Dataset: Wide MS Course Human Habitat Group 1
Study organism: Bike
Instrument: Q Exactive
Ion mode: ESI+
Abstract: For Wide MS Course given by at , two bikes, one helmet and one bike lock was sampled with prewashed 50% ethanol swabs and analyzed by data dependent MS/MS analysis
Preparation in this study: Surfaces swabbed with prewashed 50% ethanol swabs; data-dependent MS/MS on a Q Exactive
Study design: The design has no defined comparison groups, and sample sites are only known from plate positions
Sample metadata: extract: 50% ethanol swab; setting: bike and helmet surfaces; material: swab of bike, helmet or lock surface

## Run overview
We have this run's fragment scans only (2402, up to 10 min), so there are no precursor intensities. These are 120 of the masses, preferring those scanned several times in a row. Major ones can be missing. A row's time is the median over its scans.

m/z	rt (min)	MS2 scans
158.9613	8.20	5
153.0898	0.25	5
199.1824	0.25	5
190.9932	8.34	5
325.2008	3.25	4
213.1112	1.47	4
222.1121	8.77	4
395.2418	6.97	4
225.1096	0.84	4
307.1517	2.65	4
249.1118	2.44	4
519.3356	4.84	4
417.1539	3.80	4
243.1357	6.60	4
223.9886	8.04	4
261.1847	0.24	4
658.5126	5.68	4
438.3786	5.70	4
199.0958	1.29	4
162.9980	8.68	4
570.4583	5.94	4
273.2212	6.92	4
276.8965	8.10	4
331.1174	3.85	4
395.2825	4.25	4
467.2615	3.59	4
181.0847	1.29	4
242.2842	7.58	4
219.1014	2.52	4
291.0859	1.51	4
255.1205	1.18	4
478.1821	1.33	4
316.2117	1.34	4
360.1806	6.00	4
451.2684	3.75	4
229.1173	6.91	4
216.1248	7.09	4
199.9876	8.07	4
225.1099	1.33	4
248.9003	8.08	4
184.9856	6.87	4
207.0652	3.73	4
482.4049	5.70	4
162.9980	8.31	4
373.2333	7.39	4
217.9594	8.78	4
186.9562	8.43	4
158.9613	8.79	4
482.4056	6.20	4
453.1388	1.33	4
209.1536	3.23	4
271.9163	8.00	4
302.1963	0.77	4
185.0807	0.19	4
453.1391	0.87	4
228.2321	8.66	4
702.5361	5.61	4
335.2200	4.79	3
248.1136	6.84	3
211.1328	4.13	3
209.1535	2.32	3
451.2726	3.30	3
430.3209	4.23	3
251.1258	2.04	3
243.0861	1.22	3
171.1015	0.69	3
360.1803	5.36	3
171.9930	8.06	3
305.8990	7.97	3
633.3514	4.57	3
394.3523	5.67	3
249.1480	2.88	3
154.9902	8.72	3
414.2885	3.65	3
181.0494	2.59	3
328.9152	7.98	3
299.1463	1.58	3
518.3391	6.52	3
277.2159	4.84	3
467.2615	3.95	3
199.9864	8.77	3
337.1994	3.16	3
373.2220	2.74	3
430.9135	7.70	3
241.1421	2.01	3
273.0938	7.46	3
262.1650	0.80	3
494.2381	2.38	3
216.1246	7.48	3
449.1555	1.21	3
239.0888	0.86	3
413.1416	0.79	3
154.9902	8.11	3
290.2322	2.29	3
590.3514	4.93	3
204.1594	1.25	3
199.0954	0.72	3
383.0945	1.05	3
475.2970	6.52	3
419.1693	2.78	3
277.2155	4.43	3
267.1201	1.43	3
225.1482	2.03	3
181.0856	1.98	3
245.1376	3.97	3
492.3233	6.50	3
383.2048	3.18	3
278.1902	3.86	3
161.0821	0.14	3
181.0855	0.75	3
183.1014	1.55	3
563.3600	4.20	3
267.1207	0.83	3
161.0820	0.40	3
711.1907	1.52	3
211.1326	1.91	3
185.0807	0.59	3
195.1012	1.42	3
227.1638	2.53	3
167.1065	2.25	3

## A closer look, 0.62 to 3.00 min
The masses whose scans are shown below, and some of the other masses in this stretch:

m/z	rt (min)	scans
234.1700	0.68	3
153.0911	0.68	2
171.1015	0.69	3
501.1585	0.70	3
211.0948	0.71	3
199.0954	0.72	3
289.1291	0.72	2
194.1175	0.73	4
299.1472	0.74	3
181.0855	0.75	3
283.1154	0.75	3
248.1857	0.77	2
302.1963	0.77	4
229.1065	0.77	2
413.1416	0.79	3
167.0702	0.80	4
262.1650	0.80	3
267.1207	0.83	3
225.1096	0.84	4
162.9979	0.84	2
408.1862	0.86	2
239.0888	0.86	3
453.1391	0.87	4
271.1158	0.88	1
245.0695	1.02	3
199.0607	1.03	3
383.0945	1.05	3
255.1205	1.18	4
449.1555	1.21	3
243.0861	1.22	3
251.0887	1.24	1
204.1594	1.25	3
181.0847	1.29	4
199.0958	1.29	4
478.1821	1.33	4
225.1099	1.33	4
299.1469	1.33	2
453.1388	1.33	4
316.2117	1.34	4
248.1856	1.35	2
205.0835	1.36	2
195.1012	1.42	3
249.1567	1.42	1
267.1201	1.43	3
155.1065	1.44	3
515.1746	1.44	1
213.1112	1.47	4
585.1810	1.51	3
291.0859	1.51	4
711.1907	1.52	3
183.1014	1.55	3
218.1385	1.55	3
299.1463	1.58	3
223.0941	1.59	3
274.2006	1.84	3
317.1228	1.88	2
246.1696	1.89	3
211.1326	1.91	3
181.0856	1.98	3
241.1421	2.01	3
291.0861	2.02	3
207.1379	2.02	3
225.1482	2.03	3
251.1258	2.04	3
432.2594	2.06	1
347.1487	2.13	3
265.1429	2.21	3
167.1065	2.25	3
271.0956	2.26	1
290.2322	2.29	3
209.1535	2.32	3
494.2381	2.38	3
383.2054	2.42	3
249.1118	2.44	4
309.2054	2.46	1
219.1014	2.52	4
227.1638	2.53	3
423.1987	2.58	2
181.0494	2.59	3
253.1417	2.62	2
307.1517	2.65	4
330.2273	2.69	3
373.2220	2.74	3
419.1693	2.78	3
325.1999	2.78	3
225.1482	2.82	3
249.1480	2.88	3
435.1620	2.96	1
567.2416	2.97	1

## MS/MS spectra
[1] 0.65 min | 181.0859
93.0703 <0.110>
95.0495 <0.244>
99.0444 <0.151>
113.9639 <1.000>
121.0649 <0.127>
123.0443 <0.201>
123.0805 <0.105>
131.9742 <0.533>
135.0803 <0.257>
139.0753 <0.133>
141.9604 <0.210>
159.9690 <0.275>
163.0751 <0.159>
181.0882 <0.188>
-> Mass differences fit H2O to 163.0751, C2H2O to 139.0753, C2H4O2 to 121.0649. Fragments: 163.0751 C10H11O2+, 123.0443 C7H7O2+, 95.0495 C6H7O+. Best ion formula, uncertain: C10H13O3+. Some main peaks are unassigned, so the spectrum may be mixed.

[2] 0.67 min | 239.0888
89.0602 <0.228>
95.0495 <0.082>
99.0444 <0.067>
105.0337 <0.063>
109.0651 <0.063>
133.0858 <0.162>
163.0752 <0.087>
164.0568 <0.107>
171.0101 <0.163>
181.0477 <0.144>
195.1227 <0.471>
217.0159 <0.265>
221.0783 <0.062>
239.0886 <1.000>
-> Mass differences fit H2O to 221.0783. Ion formula C10H16NaO5+; adduct and structure open. This scan alone may not settle the call.

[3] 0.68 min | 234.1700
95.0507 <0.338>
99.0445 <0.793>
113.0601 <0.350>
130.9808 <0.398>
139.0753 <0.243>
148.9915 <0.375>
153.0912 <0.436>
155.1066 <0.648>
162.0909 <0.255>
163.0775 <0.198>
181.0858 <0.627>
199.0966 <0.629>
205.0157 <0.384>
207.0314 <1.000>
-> Assigned ions: 155.1066 C9H15O2+, 139.0753 C8H11O2+, 113.0601 C6H9O2+, 99.0445 C5H7O2+. Ion C11H24NO4+, likely [M+NH4]+ of C11H20O4; structure open. Some main peaks are unassigned, so the spectrum may be mixed.

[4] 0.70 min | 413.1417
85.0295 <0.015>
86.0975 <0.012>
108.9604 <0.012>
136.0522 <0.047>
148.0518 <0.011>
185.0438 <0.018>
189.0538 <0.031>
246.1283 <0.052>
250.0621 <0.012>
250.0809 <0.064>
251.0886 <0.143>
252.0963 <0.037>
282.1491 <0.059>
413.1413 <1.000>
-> Mass differences fit C6H10O5 to 251.0886. Assigned ions: 251.0886 C11H16NaO5+, 189.0538 C11H9O3+. [M+Na]+ of C17H26O10; a weak lead is COc1cc(CC(O)CO)cc(OC)c1OC1OC(CO)C(O)C(O)C1O or something close to it.

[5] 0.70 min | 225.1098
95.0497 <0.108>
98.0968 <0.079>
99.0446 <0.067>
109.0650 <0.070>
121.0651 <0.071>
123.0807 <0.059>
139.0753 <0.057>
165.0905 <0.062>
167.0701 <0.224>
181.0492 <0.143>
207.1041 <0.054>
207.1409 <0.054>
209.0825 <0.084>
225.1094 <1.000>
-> Fragment formulas: 121.0651 C8H9O+, 95.0497 C6H7O+. Ion C10H18NaO4+, likely [M+Na]+ of C10H18O4; structure open.

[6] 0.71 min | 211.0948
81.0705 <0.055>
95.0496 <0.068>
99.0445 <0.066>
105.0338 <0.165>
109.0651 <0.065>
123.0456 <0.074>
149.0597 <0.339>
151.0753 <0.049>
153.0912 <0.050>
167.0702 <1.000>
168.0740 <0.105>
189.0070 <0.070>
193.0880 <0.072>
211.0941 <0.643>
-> Best ion formula, uncertain: C9H16NaO4+. The call may need more than this one scan.

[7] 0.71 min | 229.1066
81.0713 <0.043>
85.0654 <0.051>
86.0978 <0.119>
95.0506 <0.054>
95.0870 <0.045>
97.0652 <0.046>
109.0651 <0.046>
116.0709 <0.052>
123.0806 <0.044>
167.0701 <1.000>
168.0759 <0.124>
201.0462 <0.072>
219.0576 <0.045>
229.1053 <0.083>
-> Small ions: 85.0654 C5H9O+.

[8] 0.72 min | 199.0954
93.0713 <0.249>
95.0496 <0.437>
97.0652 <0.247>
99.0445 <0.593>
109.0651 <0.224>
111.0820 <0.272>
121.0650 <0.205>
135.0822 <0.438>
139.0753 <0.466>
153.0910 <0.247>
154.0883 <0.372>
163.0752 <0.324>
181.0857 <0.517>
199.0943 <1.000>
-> Mass differences fit H2O to 181.0857, 2 H2O to 163.0752, C2H4O2 to 139.0753. Small ions: 121.0650 C8H9O+, 109.0651 C7H9O+, 99.0445 C5H7O2+, 97.0652 C6H9O+, 95.0496 C6H7O+.

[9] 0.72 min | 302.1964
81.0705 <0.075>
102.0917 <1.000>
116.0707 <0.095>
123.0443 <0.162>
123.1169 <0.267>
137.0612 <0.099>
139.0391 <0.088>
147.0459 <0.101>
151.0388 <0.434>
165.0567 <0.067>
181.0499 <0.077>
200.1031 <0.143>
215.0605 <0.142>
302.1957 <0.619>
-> Assigned product ions: 151.0388 C8H7O3+, 102.0917 C5H12NO+. Tentatively CC1(C)CC(OC(=O)CCC(=O)O)CC(C)(C)N1CCO (C15H27NO5, [M+H]+).
Possible structures for C15H27NO5 [M+H]+ (probability): CC1(C)CC(OC(=O)CCC(=O)O)CC(C)(C)N1CCO: 0.69; other: 0.31

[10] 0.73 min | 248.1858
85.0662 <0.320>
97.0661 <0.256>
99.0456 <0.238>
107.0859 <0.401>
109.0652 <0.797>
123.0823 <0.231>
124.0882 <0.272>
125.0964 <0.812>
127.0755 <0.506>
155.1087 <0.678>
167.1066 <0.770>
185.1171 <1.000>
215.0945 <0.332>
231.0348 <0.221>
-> Assigned ions: 185.1171 C10H17O3+, 109.0652 C7H9O+. Ion C12H26NO4+, likely [M+NH4]+ of C12H22O4; structure open.

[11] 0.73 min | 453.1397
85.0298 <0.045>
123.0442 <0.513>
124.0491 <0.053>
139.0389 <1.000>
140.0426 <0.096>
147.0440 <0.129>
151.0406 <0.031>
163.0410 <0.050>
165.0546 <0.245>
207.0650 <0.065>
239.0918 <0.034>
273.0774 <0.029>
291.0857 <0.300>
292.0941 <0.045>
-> Assigned ions: 139.0389 C7H7O3+, 123.0442 C7H7O2+. [M+H]+ of C21H24O11; a weak lead is Catechin 7-O-glucopyranoside, OCC1OC(Oc2cc(O)c3c(c2)OC(c2ccc(O)c(O)c2)C(O)C3)C(O)C(O)C1O or something close to it.

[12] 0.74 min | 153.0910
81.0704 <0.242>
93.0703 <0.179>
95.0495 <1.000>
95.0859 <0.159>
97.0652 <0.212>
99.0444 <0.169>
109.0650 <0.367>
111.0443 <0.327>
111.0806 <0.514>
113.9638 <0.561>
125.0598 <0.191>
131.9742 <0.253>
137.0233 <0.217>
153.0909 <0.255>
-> Mass differences fit C2H4 to 125.0598, C2H2O to 111.0806, C3H6 to 111.0443, C2H4O2 to 93.0703. Ion C9H13O2+, likely [M+H]+ of C9H12O2; structure open.

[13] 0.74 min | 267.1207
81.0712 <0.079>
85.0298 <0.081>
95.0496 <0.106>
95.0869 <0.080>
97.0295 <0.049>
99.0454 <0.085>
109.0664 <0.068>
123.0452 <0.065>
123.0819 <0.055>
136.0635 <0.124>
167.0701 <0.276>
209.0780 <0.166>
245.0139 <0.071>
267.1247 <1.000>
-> Small ions: 95.0496 C6H7O+.

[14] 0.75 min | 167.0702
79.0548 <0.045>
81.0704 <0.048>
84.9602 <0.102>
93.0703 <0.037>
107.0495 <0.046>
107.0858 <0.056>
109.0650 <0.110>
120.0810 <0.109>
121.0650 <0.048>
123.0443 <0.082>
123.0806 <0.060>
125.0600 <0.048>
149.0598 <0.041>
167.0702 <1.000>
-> Mass differences fit C2H2O to 125.0600, CH2O2 to 121.0650, C2H4O2 to 107.0495, C3H2O3 to 81.0704. Small ions: 125.0600 C7H9O2+, 123.0443 C7H7O2+, 109.0650 C7H9O+, 107.0858 C8H11+, 81.0704 C6H9+.

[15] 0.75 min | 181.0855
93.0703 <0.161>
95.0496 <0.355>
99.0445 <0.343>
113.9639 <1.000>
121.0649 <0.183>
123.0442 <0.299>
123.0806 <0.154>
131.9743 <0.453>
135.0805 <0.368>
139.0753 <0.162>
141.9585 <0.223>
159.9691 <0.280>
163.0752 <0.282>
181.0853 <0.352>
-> Mass differences fit H2O to 163.0752, C2H2O to 139.0753, C2H4O2 to 121.0649. Assigned product ions: 163.0752 C10H11O2+, 123.0442 C7H7O2+, 99.0445 C5H7O2+, 95.0496 C6H7O+. Best ion formula, uncertain: C10H13O3+.

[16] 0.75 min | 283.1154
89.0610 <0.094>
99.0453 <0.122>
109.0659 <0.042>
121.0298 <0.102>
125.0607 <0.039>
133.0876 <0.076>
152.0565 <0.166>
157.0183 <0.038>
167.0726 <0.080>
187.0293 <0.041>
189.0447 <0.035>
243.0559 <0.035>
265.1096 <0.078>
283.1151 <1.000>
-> Best ion formula, uncertain: C12H20NaO6+. The call may need more than this one scan.

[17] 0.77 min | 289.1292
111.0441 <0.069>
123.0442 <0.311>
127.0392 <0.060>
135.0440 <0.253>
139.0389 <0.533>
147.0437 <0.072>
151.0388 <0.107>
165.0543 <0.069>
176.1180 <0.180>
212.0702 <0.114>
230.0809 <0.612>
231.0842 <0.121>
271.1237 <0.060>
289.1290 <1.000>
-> Assigned ions: 230.0809 C13H12NO3+, 139.0389 C7H7O3+, 135.0440 C8H7O2+, 123.0442 C7H7O2+. Ion C14H17N4O3+, likely [M+H]+ of C14H16N4O3; structure open.

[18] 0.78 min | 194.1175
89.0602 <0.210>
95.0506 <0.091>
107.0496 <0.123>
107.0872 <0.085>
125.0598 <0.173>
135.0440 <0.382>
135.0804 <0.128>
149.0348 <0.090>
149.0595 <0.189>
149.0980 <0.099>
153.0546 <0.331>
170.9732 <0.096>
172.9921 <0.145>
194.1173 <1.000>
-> Mass differences fit C2H7N to 149.0595, C3H9N to 135.0440. Ion formula C11H16NO2+; adduct and structure open.

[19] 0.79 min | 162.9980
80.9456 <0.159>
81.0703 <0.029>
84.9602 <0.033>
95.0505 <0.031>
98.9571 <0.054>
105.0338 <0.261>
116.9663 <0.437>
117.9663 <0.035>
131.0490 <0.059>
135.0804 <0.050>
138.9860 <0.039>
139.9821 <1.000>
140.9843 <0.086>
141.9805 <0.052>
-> Reads as inorganic or metal-containing ion.

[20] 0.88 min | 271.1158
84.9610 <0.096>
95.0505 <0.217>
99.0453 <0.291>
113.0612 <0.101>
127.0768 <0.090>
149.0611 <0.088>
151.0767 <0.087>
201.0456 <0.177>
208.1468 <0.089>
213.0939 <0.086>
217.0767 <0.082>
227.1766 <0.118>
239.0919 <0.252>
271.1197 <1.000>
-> No annotation.

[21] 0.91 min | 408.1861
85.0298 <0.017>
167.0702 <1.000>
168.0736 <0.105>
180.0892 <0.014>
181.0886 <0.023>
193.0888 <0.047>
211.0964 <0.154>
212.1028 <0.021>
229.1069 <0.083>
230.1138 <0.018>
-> This mass peaks at the same time as that of scan 4, and the two masses fit one molecule, C17H26O10, as [M+Na]+ there and [M+NH4]+ here. Assigned ions: 229.1069 C11H17O5+, 211.0964 C11H15O4+, 167.0702 C9H11O3+. [M+NH4]+ of C17H26O10; a weak lead is COc1cc(CC(O)CO)cc(OC)c1OC1OC(CO)C(O)C(O)C1O or something close to it.

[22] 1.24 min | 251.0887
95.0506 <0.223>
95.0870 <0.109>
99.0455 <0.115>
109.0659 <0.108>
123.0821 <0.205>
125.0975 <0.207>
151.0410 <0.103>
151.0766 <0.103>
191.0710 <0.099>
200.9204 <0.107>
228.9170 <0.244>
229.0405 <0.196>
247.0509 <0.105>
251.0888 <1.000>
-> Ion formula C11H16NaO5+; adduct and structure open. This ion alone may not settle the call.

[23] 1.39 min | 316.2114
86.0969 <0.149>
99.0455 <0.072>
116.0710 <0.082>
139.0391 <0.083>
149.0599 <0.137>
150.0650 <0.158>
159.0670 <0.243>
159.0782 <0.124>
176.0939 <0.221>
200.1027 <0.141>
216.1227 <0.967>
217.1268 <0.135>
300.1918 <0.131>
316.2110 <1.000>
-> Fragments: 216.1227 C10H18NO4+, 86.0969 C5H12N+. Ion C16H30NO5+, likely [M+H]+ of C16H29NO5; structure open.
Possible structures for C16H29NO5 [M+H]+ (probability): COC(=O)CCC(=O)OCCN1C(C)(C)CC(O)CC1(C)C: 0.38; C=C(CC(=O)OC)OOCCN1C(C)(C)CC(O)CC1(C)C: 0.18; other: 0.44

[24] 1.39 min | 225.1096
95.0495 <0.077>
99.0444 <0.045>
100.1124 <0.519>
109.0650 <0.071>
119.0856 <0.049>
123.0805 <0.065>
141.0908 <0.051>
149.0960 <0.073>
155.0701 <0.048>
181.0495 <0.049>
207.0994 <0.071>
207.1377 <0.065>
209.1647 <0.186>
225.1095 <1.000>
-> Mass differences fit H2O to 207.0994. Assigned ions: 207.0994 C10H16NaO3+, 155.0701 C8H11O3+, 141.0908 C8H13O2+, 119.0856 C9H11+, 109.0650 C7H9O+, 95.0495 C6H7O+. Best ion formula, uncertain: C10H18NaO4+.

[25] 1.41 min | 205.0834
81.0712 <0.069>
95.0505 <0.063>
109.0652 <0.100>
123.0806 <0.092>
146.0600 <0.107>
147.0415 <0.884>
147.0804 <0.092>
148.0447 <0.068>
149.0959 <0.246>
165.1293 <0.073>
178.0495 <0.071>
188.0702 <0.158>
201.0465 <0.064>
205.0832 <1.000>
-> Ion C10H14NaO3+, likely [M+Na]+ of C10H14O3; structure open. This scan alone may not settle the call.

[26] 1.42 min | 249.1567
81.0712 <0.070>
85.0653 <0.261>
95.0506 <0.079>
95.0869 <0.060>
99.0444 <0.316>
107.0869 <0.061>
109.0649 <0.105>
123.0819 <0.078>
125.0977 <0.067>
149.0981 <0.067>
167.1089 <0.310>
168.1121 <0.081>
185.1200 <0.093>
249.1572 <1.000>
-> Best ion formula, uncertain: C12H22N2NaO2+. This ion alone may not settle the call.

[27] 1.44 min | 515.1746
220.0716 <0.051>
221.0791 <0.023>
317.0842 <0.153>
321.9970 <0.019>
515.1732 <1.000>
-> Ion C21H32NaO13+, likely [M+Na]+ of C21H32O13; structure open. This scan alone may not settle the call.

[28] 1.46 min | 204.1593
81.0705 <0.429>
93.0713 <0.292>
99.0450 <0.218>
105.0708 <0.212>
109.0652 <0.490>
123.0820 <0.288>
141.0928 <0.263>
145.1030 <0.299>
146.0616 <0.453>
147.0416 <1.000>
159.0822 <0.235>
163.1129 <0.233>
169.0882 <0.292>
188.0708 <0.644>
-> Peaks explained: 109.0652 C7H9O+, 81.0705 C6H9+. Best ion formula, uncertain: C10H22NO3+. Some main peaks are unassigned, so the spectrum may be mixed.

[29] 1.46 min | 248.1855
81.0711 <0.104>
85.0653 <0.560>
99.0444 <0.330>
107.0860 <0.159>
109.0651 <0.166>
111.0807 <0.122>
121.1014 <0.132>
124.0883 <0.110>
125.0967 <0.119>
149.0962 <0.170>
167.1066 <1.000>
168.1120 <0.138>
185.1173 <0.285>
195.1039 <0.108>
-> Fragments: 167.1066 C10H15O2+, 85.0653 C5H9O+. Ion C12H26NO4+, likely [M+NH4]+ of C12H22O4; structure open.

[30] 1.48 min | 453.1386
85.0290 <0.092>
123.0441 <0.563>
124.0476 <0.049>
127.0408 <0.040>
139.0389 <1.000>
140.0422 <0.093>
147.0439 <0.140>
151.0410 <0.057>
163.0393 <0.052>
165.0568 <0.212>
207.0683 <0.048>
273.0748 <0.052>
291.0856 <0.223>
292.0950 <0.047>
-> Mass differences fit C6H10O5 to 291.0856. [M+H]+ of C21H24O11; a weak lead is Catechin 7-O-glucopyranoside, OCC1OC(Oc2cc(O)c3c(c2)OC(c2ccc(O)c(O)c2)C(O)C3)C(O)C(O)C1O or something close to it. Class: Flavonoids.

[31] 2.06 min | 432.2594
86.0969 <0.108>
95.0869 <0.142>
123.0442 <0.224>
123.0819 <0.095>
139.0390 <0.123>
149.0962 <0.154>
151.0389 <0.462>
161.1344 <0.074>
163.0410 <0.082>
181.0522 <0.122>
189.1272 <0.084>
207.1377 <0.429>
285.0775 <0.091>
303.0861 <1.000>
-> Small ions: 139.0390 C7H7O3+, 123.0442 C7H7O2+, 86.0969 C5H12N+.

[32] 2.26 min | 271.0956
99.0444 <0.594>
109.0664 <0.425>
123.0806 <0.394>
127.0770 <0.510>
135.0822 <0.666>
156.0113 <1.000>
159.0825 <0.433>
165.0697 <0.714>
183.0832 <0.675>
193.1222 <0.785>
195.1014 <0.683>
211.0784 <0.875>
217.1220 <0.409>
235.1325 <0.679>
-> Small ions: 99.0444 C5H7O2+.

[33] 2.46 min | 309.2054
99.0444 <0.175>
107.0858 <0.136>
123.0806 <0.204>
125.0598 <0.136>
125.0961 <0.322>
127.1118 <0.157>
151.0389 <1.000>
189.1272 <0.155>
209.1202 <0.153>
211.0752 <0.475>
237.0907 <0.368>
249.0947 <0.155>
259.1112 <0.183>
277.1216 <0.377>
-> Peaks explained: 151.0389 C8H7O3+, 127.1118 C8H15O+, 99.0444 C5H7O2+. Best ion formula, uncertain: C18H29O4+.

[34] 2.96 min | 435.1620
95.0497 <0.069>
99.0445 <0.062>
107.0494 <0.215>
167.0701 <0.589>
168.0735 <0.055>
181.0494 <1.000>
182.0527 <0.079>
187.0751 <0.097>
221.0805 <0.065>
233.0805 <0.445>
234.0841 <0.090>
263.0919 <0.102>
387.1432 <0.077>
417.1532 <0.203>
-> Small ions: 107.0494 C7H7O+, 99.0445 C5H7O2+.

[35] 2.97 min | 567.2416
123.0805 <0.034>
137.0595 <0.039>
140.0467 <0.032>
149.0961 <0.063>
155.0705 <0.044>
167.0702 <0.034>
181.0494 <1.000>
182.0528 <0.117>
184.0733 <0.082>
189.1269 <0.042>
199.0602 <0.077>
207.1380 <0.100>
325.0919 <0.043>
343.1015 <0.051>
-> Assigned ions: 343.1015 C15H19O9+, 325.0919 C15H17O8+, 207.1380 C13H19O2+, 199.0602 C9H11O5+, 181.0494 C9H9O4+, 155.0705 C8H11O3+. Best ion formula, uncertain: C28H39O12+.

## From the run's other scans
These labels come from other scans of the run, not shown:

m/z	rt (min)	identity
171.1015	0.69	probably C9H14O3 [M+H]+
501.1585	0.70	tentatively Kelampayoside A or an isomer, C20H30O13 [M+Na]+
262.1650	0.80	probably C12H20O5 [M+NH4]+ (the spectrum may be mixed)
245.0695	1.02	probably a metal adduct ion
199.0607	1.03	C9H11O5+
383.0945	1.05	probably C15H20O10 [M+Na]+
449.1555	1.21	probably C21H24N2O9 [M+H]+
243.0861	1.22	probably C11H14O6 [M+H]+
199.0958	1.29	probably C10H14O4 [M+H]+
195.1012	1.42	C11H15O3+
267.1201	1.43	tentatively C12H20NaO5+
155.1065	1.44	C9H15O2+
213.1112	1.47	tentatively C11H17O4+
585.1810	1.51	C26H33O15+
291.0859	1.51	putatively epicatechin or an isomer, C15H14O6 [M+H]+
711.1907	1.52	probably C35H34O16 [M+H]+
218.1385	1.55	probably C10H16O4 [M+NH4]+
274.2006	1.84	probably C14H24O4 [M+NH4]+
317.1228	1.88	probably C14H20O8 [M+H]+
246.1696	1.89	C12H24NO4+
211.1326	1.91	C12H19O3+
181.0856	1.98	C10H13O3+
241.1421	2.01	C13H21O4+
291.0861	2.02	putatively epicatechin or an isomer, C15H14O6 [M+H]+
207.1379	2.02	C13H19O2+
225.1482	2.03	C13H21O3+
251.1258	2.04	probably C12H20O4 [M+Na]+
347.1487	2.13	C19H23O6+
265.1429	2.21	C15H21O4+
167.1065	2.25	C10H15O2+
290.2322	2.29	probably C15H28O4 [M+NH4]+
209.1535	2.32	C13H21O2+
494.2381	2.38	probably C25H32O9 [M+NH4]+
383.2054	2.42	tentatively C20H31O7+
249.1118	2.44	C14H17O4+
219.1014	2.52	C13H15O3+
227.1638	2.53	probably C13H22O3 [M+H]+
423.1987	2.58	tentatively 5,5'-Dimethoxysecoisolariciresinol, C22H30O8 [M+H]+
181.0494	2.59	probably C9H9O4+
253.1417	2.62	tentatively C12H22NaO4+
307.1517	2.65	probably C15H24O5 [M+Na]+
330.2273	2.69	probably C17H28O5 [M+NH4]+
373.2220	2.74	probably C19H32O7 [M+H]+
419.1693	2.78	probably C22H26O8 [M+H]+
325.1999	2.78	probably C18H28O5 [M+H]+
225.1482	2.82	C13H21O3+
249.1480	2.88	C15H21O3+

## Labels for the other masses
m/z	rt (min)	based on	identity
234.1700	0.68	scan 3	probably C11H20O4 [M+NH4]+ (the spectrum may be mixed)
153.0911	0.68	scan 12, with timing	probably [M+H-H2O]+ of the molecule that gives 171.1015 (C9H14O3)
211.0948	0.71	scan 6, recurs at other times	tentatively C9H16NaO4+ (perhaps background, or a peak's tail)
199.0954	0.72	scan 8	no label
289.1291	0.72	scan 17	probably C14H16N4O3 [M+H]+
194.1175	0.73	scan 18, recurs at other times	probably C11H16NO2+ (perhaps background, or a peak's tail)
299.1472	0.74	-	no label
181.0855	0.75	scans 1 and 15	tentatively C10H13O3+ (the spectrum may be mixed)
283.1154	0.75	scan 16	tentatively C12H20NaO6+
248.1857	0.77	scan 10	probably C12H22O4 [M+NH4]+
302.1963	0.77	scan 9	tentatively CC1(C)CC(OC(=O)CCC(=O)O)CC(C)(C)N1CCO, C15H27NO5 [M+H]+, usually a lab contaminant
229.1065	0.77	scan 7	no label
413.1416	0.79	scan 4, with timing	probably [M+Na]+ of the molecule that gives 408.1862 (tentatively COc1cc(CC(O)CO)cc(OC)c1OC1OC(CO)C(O)C(O)C1O or an isomer)
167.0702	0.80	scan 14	no label
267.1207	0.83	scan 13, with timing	probably [M+Na]+ of the molecule that gives 262.1650 (C12H20O5)
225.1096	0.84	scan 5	probably C10H18O4 [M+Na]+
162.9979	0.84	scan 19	probably an inorganic or metal-containing ion
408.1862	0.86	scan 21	tentatively COc1cc(CC(O)CO)cc(OC)c1OC1OC(CO)C(O)C(O)C1O or an isomer, C17H26O10 [M+NH4]+
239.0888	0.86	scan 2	probably C10H16NaO5+
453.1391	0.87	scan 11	tentatively Catechin 7-O-glucopyranoside or an isomer, C21H24O11 [M+H]+
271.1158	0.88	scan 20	no label
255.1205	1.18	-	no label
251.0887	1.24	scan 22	probably C11H16NaO5+
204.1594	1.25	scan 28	tentatively C10H22NO3+ (the spectrum may be mixed)
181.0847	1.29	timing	probably [M+H-H2O]+ of the molecule that gives 199.0958 (C10H14O4)
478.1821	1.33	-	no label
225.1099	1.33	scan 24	tentatively C10H18NaO4+
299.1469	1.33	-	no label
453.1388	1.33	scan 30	tentatively Catechin 7-O-glucopyranoside or an isomer, C21H24O11 [M+H]+
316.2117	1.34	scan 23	probably C16H29NO5 [M+H]+
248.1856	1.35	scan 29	probably C12H22O4 [M+NH4]+
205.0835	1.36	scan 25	probably C10H14O3 [M+Na]+
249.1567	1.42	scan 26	tentatively C12H22N2NaO2+
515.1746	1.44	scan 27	probably C21H32O13 [M+Na]+
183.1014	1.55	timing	probably [M+H-H2O]+ of the molecule that gives 218.1385 (C10H16O4)
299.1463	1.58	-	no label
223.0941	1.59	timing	probably [M+Na]+ of the molecule that gives 218.1385 (C10H16O4)
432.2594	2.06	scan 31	no label
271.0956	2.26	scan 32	no label
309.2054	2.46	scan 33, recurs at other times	tentatively C18H29O4+ (perhaps background, or a peak's tail)
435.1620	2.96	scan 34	no label
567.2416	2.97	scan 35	tentatively C28H39O12+

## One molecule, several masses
- At 0.69 min, 2 masses probably come from one molecule, C9H14O3: 171.1015 [M+H]+ and 153.0911 [M+H-H2O]+.
- At 0.80 min, 2 masses probably come from one molecule, C12H20O5: 262.1650 [M+NH4]+ and 267.1207 [M+Na]+.
- At 0.86 min, 2 masses probably come from one molecule, tentatively COc1cc(CC(O)CO)cc(OC)c1OC1OC(CO)C(O)C(O)C1O or an isomer (C17H26O10): 408.1862 [M+NH4]+ and 413.1416 [M+Na]+.
- At 1.29 min, 2 masses probably come from one molecule, C10H14O4: 199.0958 [M+H]+ and 181.0847 [M+H-H2O]+.
- At 1.55 min, 3 masses probably come from one molecule, C10H16O4: 218.1385 [M+NH4]+, 223.0941 [M+Na]+ and 183.1014 [M+H-H2O]+.